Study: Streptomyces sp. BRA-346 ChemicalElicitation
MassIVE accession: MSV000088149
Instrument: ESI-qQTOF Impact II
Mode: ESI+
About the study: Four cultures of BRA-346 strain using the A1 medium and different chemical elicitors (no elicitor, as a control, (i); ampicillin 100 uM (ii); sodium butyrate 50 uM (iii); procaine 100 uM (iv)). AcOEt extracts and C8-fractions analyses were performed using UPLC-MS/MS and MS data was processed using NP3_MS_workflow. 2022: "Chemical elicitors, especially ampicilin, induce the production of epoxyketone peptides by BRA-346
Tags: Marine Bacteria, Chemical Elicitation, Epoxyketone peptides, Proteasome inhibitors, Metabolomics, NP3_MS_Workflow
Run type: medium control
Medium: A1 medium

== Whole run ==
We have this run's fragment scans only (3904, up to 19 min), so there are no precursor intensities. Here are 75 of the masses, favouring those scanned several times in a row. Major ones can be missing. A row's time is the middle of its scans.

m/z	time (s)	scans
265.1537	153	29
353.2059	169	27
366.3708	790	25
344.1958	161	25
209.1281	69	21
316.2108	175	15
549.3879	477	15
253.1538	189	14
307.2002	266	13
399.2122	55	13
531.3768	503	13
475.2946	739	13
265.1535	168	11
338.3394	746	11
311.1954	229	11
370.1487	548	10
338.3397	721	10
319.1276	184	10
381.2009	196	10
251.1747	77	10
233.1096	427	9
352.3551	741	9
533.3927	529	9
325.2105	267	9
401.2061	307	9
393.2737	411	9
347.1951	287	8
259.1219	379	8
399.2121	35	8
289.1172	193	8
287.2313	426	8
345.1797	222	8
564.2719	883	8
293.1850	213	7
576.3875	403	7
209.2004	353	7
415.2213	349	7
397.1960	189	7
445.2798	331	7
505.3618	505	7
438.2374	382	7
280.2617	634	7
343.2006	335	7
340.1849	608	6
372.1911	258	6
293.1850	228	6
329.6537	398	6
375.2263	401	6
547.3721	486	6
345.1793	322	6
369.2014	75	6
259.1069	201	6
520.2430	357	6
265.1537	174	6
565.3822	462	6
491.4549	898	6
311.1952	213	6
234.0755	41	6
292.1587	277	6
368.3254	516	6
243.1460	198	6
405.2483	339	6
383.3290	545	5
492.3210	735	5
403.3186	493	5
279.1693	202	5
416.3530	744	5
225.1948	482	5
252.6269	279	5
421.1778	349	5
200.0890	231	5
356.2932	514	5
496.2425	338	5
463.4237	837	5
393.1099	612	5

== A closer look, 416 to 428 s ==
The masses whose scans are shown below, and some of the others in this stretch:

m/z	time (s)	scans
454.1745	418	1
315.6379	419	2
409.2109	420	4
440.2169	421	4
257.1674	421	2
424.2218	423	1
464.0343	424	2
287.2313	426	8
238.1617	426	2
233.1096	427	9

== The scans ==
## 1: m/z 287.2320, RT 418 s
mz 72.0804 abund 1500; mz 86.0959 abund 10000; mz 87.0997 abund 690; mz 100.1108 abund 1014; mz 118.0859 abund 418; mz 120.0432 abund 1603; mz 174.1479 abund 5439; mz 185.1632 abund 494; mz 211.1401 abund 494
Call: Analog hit: H-Leu-Ile-OH | CCC(C)C(NC(=O)C(N)CC(C)C)C(=O)O | [M+H]+ | delta +42.0470 | +C3H6. Ion C15H31N2O3+, neutral C15H30N2O3. Treat the relationship as a lead only.
Peaks: 72.0804 C4H10N+; 86.0959 C5H12N+; 174.1479 C9H20NO2+; 185.1632 C10H21N2O+

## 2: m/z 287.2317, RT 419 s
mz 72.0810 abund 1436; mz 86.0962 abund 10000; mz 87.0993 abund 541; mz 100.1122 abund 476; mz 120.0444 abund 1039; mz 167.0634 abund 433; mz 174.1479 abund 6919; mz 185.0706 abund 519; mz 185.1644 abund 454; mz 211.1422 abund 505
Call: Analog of H-Leu-Ile-OH (CCC(C)C(NC(=O)C(N)CC(C)C)C(=O)O); mass difference +42.0470, +C3H6. Formula C15H30N2O3, [M+H]+. The scaffold is a hypothesis.
Peaks: 72.0810 C4H10N+; 86.0962 C5H12N+; 174.1479 C9H20NO2+; 185.1644 C10H21N2O+

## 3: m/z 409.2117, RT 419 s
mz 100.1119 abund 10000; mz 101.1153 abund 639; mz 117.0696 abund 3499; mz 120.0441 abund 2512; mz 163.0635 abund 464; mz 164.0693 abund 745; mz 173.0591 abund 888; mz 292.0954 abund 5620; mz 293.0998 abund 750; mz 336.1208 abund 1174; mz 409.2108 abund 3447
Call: C24H29N2O4+; most likely C24H28N2O4 as [M+H]+. No structure assigned. Estimated probability 0.99.
Peaks: 100.1119 C6H14N+; 117.0696 C9H9+; 164.0693 C9H10NO2+; 173.0591 C11H9O2+; 292.0954 C18H14NO3+; 336.1208 C20H18NO4+ (loss of C4H11N); 409.2108 C24H29N2O4+ precursor

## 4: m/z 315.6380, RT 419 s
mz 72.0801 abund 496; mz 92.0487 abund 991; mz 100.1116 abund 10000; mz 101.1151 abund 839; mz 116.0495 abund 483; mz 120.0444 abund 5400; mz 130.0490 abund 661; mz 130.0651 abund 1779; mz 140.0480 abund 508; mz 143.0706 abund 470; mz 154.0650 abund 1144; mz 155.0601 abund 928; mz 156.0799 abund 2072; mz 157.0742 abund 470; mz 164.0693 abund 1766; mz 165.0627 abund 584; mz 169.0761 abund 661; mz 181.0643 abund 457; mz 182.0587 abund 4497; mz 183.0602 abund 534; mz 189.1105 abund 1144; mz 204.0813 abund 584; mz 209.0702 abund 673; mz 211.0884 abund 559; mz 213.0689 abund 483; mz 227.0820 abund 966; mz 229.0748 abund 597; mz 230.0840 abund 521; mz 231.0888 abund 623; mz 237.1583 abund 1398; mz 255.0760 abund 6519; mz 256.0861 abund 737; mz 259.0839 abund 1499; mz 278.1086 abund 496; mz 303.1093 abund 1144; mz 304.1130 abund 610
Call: Small ions: 100.1116 C6H14N+, 92.0487 C6H6N+. No confident formula. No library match.

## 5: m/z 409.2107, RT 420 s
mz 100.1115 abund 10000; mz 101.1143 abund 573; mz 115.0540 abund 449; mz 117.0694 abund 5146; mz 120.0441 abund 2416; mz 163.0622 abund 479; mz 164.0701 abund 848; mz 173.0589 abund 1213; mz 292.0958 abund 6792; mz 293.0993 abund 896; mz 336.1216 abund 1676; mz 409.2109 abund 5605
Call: C24H29N2O4+; most likely C24H28N2O4 as [M+H]+. No structure assigned. Estimated probability 0.99.
Peaks: 100.1115 C6H14N+; 115.0540 C9H7+; 117.0694 C9H9+; 164.0701 C9H10NO2+; 173.0589 C11H9O2+; 292.0958 C18H14NO3+; 336.1216 C20H18NO4+ (loss of C4H11N); 409.2109 C24H29N2O4+ precursor

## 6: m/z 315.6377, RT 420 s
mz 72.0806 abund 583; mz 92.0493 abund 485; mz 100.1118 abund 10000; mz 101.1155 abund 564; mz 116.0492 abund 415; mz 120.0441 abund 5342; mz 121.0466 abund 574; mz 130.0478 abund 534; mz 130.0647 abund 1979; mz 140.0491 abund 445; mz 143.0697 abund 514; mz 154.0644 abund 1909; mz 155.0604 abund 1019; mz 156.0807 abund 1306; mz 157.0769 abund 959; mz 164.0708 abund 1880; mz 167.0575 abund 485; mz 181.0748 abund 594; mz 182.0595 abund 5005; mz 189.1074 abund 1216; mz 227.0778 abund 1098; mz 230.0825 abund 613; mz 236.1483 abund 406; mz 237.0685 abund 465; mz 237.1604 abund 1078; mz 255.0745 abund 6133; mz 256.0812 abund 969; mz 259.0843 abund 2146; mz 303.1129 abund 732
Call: Small ions: 100.1118 C6H14N+, 72.0806 C4H10N+. No confident formula. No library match.

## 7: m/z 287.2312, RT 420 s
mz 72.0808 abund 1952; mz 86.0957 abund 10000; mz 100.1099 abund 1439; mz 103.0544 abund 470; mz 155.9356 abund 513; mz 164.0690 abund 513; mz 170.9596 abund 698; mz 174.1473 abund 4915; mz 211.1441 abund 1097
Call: C15H31N2O3+; most likely C15H30N2O3 as [M+H]+. No structure assigned. Estimated probability 0.95.
Peaks: 72.0808 C4H10N+; 86.0957 C5H12N+; 103.0544 C8H7+; 174.1473 C9H20NO2+

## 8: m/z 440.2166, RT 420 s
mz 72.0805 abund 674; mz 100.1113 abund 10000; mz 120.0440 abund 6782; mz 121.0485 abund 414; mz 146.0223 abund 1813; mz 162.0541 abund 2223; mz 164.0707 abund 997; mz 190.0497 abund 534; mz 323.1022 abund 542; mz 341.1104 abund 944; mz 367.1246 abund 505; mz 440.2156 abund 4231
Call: Small ions: 100.1113 C6H14N+, 72.0805 C4H10N+. Formula candidates: C24H30N3O5+ 0.26. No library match.

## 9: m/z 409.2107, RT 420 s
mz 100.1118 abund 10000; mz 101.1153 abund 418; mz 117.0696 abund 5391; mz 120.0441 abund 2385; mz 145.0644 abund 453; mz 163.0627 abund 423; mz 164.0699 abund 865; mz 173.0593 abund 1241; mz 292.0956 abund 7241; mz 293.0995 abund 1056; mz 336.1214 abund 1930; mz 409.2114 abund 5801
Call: C24H29N2O4+; most likely C24H28N2O4 as [M+H]+. No structure assigned. Estimated probability 0.99.
Peaks: 100.1118 C6H14N+; 117.0696 C9H9+; 145.0644 C10H9O+; 164.0699 C9H10NO2+; 173.0593 C11H9O2+; 292.0956 C18H14NO3+; 336.1214 C20H18NO4+ (loss of C4H11N); 409.2114 C24H29N2O4+ precursor

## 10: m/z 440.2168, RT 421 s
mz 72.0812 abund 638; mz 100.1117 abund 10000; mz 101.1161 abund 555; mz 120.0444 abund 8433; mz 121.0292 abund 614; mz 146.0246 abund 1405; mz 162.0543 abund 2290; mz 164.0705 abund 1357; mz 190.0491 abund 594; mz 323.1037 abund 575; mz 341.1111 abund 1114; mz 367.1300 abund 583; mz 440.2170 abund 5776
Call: Small ions: 100.1117 C6H14N+, 72.0812 C4H10N+. No confident formula. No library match.

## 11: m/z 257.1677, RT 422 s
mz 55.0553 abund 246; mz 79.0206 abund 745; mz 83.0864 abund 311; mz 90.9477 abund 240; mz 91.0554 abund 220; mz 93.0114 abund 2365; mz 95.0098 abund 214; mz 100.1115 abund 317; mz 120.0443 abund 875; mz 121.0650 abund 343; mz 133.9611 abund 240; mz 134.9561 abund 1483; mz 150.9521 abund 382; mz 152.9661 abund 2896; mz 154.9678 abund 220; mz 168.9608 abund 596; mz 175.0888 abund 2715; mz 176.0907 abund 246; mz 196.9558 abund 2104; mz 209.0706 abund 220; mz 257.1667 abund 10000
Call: Small ions: 100.1115 C6H14N+. No confident formula. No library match.

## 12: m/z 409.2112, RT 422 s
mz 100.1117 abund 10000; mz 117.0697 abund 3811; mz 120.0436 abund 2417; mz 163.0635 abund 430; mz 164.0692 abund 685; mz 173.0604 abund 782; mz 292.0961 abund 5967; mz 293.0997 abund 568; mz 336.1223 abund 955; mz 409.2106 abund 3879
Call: C24H29N2O4+; most likely C24H28N2O4 as [M+H]+. No structure assigned. Estimated probability 0.99.
Peaks: 100.1117 C6H14N+; 117.0697 C9H9+; 164.0692 C9H10NO2+; 292.0961 C18H14NO3+; 336.1223 C20H18NO4+ (loss of C4H11N); 409.2106 C24H29N2O4+ precursor

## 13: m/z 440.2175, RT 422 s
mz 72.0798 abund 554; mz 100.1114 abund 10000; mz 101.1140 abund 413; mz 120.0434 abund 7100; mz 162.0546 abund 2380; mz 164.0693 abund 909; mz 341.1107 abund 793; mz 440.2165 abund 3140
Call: Small ions: 100.1114 C6H14N+, 72.0798 C4H10N+. Formula candidates: C22H35NO6P+ 0.38. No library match.

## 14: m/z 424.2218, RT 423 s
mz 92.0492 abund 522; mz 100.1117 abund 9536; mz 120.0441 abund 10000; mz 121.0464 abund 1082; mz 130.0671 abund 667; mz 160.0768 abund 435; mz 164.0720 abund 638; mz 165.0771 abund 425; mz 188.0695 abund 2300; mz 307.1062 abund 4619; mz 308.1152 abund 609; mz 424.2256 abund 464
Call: C24H30N3O4+; most likely C24H29N3O4 as [M+H]+. No structure assigned. Estimated probability 0.99.
Peaks: 92.0492 C6H6N+; 100.1117 C6H14N+; 188.0695 C11H10NO2+; 307.1062 C18H15N2O3+; 308.1152 C21H14N3+; 424.2256 C24H30N3O4+ precursor

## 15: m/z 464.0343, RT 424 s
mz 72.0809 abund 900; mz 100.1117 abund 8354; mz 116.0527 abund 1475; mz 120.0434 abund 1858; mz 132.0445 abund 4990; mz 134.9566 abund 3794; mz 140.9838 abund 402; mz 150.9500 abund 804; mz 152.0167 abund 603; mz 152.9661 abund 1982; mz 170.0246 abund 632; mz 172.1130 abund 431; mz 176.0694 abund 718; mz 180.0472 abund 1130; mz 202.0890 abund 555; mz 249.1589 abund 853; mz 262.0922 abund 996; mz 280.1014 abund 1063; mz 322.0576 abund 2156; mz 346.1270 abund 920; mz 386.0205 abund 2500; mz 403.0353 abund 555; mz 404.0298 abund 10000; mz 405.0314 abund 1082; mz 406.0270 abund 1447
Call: Small ions: 100.1117 C6H14N+, 72.0809 C4H10N+. No confident formula. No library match.

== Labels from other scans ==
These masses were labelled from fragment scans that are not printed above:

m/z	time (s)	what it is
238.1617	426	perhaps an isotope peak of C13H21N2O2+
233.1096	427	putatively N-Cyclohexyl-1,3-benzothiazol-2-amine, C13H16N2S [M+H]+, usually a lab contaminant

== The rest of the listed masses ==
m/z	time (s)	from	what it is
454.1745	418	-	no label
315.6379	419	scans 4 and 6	no label
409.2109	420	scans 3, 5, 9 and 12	probably C24H28N2O4 [M+H]+
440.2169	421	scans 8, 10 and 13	no label
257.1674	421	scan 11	no label
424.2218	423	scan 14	probably C24H29N3O4 [M+H]+
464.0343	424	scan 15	no label
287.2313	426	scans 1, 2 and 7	probably C15H30N2O3 [M+H]+